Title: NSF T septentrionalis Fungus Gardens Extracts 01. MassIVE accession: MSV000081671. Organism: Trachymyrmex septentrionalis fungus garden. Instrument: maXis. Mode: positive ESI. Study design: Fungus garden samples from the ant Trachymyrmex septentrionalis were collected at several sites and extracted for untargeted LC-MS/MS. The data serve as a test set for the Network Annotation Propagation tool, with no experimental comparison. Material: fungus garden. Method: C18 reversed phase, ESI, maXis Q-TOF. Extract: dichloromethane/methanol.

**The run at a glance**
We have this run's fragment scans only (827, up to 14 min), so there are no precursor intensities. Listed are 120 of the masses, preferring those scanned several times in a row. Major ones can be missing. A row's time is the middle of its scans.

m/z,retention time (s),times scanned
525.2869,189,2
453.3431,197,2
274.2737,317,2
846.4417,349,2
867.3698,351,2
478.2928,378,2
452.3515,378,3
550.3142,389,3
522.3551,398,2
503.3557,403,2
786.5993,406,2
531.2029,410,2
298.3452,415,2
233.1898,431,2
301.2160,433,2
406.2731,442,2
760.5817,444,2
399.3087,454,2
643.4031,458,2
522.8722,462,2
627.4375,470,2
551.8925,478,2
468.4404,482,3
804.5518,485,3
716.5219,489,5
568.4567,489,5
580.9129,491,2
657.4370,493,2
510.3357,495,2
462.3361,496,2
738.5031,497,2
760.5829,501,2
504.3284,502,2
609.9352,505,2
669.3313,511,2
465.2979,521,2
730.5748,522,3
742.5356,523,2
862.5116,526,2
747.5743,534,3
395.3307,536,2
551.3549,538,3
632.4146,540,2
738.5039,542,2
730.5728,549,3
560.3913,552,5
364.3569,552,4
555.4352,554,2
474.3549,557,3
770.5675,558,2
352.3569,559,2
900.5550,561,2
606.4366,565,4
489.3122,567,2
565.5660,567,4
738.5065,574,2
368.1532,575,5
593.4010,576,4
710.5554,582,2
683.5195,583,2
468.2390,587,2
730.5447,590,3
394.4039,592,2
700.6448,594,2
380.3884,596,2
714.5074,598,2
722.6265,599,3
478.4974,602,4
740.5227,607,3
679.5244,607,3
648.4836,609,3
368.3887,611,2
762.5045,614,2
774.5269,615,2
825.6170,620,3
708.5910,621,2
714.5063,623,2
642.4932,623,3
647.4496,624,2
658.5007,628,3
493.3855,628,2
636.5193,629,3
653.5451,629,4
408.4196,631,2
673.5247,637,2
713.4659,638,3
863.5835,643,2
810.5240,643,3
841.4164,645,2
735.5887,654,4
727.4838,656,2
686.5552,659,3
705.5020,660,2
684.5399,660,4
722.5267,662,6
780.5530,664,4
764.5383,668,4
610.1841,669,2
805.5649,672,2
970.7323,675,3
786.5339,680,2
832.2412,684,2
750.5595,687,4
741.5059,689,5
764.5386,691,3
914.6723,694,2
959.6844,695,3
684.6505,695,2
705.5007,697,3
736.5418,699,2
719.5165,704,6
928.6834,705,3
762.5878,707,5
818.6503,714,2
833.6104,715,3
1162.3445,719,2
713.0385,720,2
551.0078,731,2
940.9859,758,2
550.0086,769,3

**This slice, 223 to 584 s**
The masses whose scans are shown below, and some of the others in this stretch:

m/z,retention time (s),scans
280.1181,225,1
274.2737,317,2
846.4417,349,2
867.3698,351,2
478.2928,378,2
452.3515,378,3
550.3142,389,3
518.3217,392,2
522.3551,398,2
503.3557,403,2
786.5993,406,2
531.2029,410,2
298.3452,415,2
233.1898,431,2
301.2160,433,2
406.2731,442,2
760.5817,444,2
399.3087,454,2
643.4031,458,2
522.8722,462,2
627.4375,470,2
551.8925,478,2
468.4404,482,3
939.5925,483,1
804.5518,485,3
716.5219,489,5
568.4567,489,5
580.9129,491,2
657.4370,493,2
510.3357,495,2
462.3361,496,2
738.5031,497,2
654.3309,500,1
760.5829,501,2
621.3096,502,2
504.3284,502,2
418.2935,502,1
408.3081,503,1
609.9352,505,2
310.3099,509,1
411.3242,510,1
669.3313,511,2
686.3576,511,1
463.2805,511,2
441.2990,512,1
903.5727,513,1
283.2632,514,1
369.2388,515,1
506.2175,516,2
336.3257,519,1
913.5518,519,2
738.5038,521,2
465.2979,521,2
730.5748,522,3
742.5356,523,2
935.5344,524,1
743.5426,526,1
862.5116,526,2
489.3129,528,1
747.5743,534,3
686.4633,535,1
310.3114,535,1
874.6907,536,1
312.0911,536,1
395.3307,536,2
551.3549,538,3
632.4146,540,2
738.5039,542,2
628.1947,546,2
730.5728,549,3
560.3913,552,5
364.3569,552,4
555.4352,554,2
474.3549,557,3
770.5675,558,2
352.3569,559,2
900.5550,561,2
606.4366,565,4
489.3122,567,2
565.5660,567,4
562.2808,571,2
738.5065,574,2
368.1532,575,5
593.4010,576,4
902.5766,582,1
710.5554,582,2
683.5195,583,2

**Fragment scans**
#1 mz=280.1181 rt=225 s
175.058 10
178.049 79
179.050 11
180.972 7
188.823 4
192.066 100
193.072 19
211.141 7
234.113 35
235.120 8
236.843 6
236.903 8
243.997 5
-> C14H18NO5+; most likely C14H17NO5 as [M+H]+. No structure assigned.
Possible structures for C14H17NO5 [M+H]+ (probability): CC(C)CC(C(=O)O)N1Cc2c(O)cc(O)cc2C1=O (in silico) 22%; other 78%
Assigned peaks: 178.049: C9H8NO3+; 192.066: C10H10NO3+; 234.113: C13H16NO3+

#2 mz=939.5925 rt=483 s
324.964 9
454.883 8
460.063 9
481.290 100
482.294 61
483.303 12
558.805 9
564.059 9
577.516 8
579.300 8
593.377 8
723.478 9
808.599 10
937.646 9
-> Best ion formula, uncertain: C56H84NaO10+. This ion alone may not settle the call.
Assigned peaks: 577.516: C35H70NaO4+; 723.478: C42H68NaO8+

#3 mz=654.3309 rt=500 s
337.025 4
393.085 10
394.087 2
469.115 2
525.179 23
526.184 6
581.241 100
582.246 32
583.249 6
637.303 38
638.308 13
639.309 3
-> Best ion formula, uncertain: C33H54NO8P2+. The call may need more than this one scan.
Possible structures for C33H50O8P2 [M+NH4]+ (probability): CC(C)(C)c1ccc(OP2(=O)OCC3(CO2)COP(=O)(Oc2ccc(C(C)(C)C)cc2C(C)(C)C)OC3)c(C(C)(C)C)c1 34%; other 66%
Assigned peaks: 393.085: C15H23O8P2+; 525.179: C25H35O8P2+; 581.241: C29H43O8P2+; 637.303: C33H51O8P2+

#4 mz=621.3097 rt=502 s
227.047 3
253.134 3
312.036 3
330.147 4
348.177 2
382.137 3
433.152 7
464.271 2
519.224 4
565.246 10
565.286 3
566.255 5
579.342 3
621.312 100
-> Neutral losses: C4H8 to 565.246. Formula: undetermined. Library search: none.

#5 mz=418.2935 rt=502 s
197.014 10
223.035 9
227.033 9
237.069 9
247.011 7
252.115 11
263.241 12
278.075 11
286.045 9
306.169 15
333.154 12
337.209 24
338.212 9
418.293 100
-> Best ion formula, uncertain: C25H40NO4+. A better scan would help confirm this.

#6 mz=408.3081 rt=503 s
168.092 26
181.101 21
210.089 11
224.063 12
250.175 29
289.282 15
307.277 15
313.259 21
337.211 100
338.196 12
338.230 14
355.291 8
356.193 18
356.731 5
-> Best ion formula, uncertain: C22H43NNaO4+. A better scan would help confirm this. Some main peaks are unassigned, so the spectrum may be mixed.

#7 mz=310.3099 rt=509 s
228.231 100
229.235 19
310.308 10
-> C20H40NO+; most likely C20H39NO as [M+H]+. No structure assigned.
Possible structures for C20H39NO [M+H]+ (probability): N-cyclohexyltetradecanamide, CCCCCCCCCCCCCC(=O)NC1CCCCC1 46%; other 54%
Assigned peaks: 228.231: C14H30NO+; 310.308: C20H40NO+ precursor

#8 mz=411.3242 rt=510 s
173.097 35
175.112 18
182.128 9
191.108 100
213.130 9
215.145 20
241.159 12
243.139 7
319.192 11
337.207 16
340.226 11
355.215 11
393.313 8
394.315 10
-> Best ion formula, uncertain: C28H43O2+.

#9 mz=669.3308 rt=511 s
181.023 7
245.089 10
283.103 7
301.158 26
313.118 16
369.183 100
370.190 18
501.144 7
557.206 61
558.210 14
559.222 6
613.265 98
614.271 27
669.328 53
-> Best ion formula, uncertain: C34H55O9P2+. This ion alone may not settle the call.
Assigned peaks: 301.158: C22H21O+; 369.183: C19H30O5P+; 370.190: C19H31O5P+•; 501.144: C22H31O9P2+; 557.206: C26H39O9P2+; 559.222: C26H41O9P2+; 669.328: C34H55O9P2+ precursor

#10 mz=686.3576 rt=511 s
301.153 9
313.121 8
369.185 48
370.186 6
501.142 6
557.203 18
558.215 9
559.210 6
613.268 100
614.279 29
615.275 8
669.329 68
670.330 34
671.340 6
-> C34H58NO9P2+; most likely C34H54O9P2 as [M+NH4]+. No structure assigned. A better scan would help confirm this.
Assigned peaks: 369.185: C26H25O2+; 501.142: C22H31O9P2+; 557.203: C26H39O9P2+; 613.268: C30H47O9P2+; 614.279: C30H48O9P2+•; 669.329: C34H55O9P2+

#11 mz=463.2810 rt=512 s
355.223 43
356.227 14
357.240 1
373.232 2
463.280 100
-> C28H40NaO4+; most likely C28H40O4 as [M+Na]+. No structure assigned.
Possible structures for C28H40O4 [M+Na]+ (probability): Jiangxienone, CC(C)C(C)C=CC(C)C1CCC2C(=CC(=O)OC3(C)CCC=CC3=O)C(=O)CCC21C 48%; other 52%
Assigned peaks: 355.223: C21H32NaO3+; 463.280: C28H40NaO4+ precursor

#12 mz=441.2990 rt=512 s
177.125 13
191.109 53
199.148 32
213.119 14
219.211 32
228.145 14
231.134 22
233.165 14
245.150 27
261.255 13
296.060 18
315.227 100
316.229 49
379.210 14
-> Comes out with scan 11, and together they fit one molecule, C28H40O4, as [M+Na]+ there and [M+H]+ here. The ion is then C28H41O4+.

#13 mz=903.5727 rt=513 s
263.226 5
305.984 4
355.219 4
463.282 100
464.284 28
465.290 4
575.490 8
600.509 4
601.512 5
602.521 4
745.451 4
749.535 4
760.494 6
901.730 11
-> Appears at about the same time as scan 11, and together they fit one molecule, C28H40O4, as [M+Na]+ there and [2M+Na]+ here. So this ion is probably C56H80NaO8+.
Assigned peaks: 575.490: C33H67O7+

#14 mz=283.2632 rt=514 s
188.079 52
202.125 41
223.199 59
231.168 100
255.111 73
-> Best ion formula, uncertain: C18H35O2+. Some main peaks are unassigned, so the spectrum may be mixed.

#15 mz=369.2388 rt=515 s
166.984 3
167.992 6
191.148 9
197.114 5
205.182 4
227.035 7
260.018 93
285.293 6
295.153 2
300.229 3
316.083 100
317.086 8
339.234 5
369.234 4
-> The ion is C22H34NaO3+. This ion alone may not settle the call. Some main peaks are unassigned, so the spectrum may be mixed.

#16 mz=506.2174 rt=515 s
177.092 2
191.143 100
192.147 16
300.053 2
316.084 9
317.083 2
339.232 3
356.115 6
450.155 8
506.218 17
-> Best ion formula, uncertain: C30H36NO2S2+.
Assigned peaks: 191.143: C13H19O+; 316.084: C17H18NOS2+; 356.115: C20H22NOS2+; 450.155: C26H28NO2S2+; 506.218: C30H36NO2S2+ precursor

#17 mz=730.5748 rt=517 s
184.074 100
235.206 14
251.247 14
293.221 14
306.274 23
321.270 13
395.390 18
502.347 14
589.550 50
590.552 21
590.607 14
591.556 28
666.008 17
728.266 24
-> Best ion formula, uncertain: C41H81NO7P+.

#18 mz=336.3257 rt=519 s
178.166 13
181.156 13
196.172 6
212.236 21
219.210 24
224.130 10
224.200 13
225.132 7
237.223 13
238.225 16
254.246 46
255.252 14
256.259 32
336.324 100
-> The ion is C22H42NO+. A better scan would help confirm this.

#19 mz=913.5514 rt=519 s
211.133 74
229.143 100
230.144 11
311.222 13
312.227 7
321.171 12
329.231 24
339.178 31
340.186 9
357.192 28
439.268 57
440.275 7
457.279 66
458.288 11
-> Best ion formula, uncertain: C48H81O16+.
Assigned peaks: 211.133: C12H19O3+; 229.143: C12H21O4+; 311.222: C18H31O4+; 321.171: C18H25O5+; 329.231: C18H33O5+; 357.192: C18H29O7+; 439.268: C24H39O7+; 457.279: C24H41O8+; 458.288: C24H42O8+•

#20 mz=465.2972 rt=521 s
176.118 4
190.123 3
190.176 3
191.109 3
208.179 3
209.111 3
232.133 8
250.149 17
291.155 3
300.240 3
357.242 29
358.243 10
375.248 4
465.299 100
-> Best ion formula, uncertain: C28H42NaO4+. This ion alone may not settle the call.

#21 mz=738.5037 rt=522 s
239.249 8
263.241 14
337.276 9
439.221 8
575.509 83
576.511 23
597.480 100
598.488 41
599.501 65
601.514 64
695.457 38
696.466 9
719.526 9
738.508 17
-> Best ion formula, uncertain: C39H74NNaO8P+.

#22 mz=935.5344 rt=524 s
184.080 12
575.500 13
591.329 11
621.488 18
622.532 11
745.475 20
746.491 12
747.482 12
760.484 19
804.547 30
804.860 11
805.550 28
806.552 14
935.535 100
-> Best ion formula, uncertain: C48H80NaO16+. This ion alone may not settle the call.

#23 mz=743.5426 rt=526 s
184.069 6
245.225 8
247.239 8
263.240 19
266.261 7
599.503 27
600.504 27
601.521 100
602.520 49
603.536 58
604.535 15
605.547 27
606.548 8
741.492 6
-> Best ion formula, uncertain: C41H77NO8P+. Class: Glycerophospholipids. What was isolated is the M+1 isotope of that ion.

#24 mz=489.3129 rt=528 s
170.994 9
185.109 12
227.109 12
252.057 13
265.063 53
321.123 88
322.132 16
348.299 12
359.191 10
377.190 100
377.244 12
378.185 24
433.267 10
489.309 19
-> Best ion formula, uncertain: C29H46O4P+. A better scan would help confirm this.

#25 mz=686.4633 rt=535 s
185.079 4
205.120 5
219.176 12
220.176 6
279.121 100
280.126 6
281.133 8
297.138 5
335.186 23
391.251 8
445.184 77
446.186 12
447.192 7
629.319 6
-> C40H64NO8+; most likely C40H60O8 as [M+NH4]+. No structure assigned. Class: Benzene and substituted derivatives.
Possible structures for C40H60O8 [M+NH4]+ (probability): CC(COC=O)(COC(=O)CCc1cc(C(C)(C)C)c(O)c(C(C)(C)C)c1)COC(=O)CCc1cc(C(C)(C)C)c(O)c(C(C)(C)C)c1 8%; CC(C)(C)c1cc(CCC(=O)OCC2(COC(=O)CCc3cc(C(C)(C)C)c(O)c(C(C)(C)C)c3)COCOC2)cc(C(C)(C)C)c1O (in silico) 4%; other 88%
Assigned peaks: 279.121: C15H19O5+; 281.133: C22H17+; 335.186: C19H27O5+; 445.184: C24H29O8+

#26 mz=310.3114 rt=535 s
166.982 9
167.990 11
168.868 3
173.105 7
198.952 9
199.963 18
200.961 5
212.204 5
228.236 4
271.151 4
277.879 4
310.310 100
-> Best ion formula, uncertain: C20H40NO+. A better scan would help confirm this.

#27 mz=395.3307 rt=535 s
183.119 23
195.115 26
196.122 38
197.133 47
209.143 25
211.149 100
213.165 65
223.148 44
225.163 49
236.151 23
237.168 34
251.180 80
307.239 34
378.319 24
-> Best ion formula, uncertain: C28H43O+. A better scan would help confirm this.

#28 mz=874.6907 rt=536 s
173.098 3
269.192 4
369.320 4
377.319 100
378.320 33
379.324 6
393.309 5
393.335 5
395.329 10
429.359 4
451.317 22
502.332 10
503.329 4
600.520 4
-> Best ion formula, uncertain: C56H92NO6+.
Assigned peaks: 377.319: C28H41+; 393.335: C25H45O3+; 395.329: C28H43O+; 502.332: C33H44NO3+; 600.520: C35H70NO6+

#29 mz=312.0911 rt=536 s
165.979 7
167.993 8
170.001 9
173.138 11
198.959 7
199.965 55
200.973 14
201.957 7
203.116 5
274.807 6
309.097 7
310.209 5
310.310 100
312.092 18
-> The ion is C15H22NS3+. A better scan would help confirm this.

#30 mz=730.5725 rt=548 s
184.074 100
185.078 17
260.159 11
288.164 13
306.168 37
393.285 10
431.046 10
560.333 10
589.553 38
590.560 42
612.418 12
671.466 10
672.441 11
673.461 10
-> Best ion formula, uncertain: C41H81NO7P+. Class: Glycerophospholipids.
Assigned peaks: 184.074: C5H15NO4P+; 589.553: C39H73O3+; 590.560: C35H77NO3P+

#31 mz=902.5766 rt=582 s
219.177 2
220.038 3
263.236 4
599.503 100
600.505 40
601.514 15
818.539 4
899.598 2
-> The ion is C47H85NO13P+. Class: Glycerophospholipids.
Assigned peaks: 599.503: C39H67O4+

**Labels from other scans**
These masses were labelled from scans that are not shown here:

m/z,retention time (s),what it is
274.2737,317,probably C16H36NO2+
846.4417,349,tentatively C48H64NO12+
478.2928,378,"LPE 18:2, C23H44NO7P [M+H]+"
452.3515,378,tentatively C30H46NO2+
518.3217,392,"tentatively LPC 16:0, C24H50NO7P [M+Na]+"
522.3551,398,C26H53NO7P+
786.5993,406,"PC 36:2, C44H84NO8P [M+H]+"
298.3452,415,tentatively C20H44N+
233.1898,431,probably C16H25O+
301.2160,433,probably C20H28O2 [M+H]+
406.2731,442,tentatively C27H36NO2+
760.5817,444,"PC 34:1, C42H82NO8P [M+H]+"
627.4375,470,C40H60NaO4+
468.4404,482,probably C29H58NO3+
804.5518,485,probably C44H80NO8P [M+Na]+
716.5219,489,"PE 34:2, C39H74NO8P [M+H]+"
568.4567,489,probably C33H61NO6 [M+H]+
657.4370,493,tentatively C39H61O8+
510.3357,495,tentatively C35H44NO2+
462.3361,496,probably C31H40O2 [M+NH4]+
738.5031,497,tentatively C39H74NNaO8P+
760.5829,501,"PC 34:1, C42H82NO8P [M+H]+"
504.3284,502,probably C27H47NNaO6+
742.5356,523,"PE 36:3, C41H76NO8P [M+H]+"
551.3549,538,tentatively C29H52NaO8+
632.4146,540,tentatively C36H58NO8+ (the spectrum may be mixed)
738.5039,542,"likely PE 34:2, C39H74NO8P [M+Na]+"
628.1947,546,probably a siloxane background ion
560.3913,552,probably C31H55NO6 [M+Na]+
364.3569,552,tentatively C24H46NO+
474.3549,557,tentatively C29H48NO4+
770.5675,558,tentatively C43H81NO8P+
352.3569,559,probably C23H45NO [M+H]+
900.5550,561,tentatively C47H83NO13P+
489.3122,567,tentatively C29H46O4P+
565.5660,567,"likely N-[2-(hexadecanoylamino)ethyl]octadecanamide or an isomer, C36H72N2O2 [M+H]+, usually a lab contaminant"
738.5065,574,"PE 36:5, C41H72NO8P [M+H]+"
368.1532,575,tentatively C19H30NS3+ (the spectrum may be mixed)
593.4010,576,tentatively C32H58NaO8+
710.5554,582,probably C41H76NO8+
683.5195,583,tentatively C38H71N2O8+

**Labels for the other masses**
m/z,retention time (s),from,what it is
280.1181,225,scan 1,probably C14H17NO5 [M+H]+
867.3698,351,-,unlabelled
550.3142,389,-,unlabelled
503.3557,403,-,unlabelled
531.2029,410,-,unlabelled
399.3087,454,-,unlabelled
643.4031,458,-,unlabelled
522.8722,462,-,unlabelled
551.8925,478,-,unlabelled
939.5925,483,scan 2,tentatively C56H84NaO10+
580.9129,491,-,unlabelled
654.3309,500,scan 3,tentatively C33H54NO8P2+
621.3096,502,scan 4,unlabelled
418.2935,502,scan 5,tentatively C25H40NO4+
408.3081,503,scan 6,tentatively C22H43NNaO4+ (the spectrum may be mixed)
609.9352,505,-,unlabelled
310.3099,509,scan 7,probably C20H39NO [M+H]+
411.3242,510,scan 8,tentatively C28H43O2+
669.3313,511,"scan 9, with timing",probably [M+H]+ of the molecule that gives 686.3576 (C34H54O9P2)
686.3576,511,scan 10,probably C34H54O9P2 [M+NH4]+
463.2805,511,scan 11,probably C28H40O4 [M+Na]+
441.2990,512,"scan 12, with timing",probably [M+H]+ of the molecule that gives 463.2805 (C28H40O4)
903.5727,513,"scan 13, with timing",probably [2M+Na]+ of the molecule that gives 463.2805 (C28H40O4)
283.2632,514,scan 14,tentatively C18H35O2+ (the spectrum may be mixed)
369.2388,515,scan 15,probably C22H34NaO3+ (the spectrum may be mixed)
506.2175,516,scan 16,tentatively C30H36NO2S2+
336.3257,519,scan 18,probably C22H42NO+
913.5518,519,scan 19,tentatively C48H81O16+
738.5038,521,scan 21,tentatively C39H74NNaO8P+
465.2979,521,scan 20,tentatively C28H42NaO4+
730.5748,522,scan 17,tentatively C41H81NO7P+
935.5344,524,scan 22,tentatively C48H80NaO16+
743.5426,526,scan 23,perhaps an isotope peak of C41H77NO8P+
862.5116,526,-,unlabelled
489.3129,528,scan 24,tentatively C29H46O4P+
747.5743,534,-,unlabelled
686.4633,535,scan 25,probably C40H60O8 [M+NH4]+
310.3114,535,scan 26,tentatively C20H40NO+
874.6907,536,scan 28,tentatively C56H92NO6+
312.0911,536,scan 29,probably C15H22NS3+
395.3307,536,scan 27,tentatively C28H43O+
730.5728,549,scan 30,tentatively C41H81NO7P+
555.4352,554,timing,probably [M+NH4]+ of the molecule that gives 560.3913 (C31H55NO6)
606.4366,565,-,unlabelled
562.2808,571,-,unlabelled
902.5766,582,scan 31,C47H85NO13P+

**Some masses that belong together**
- At 511 s, 2 masses probably come from one molecule, C34H54O9P2: 686.3576 [M+NH4]+ and 669.3313 [M+H]+.
- At 511 s, 3 masses probably come from one molecule, C28H40O4: 463.2805 [M+Na]+, 441.2990 [M+H]+ and 903.5727 [2M+Na]+.
- At 552 s, 2 masses probably come from one molecule, C31H55NO6: 560.3913 [M+Na]+ and 555.4352 [M+NH4]+.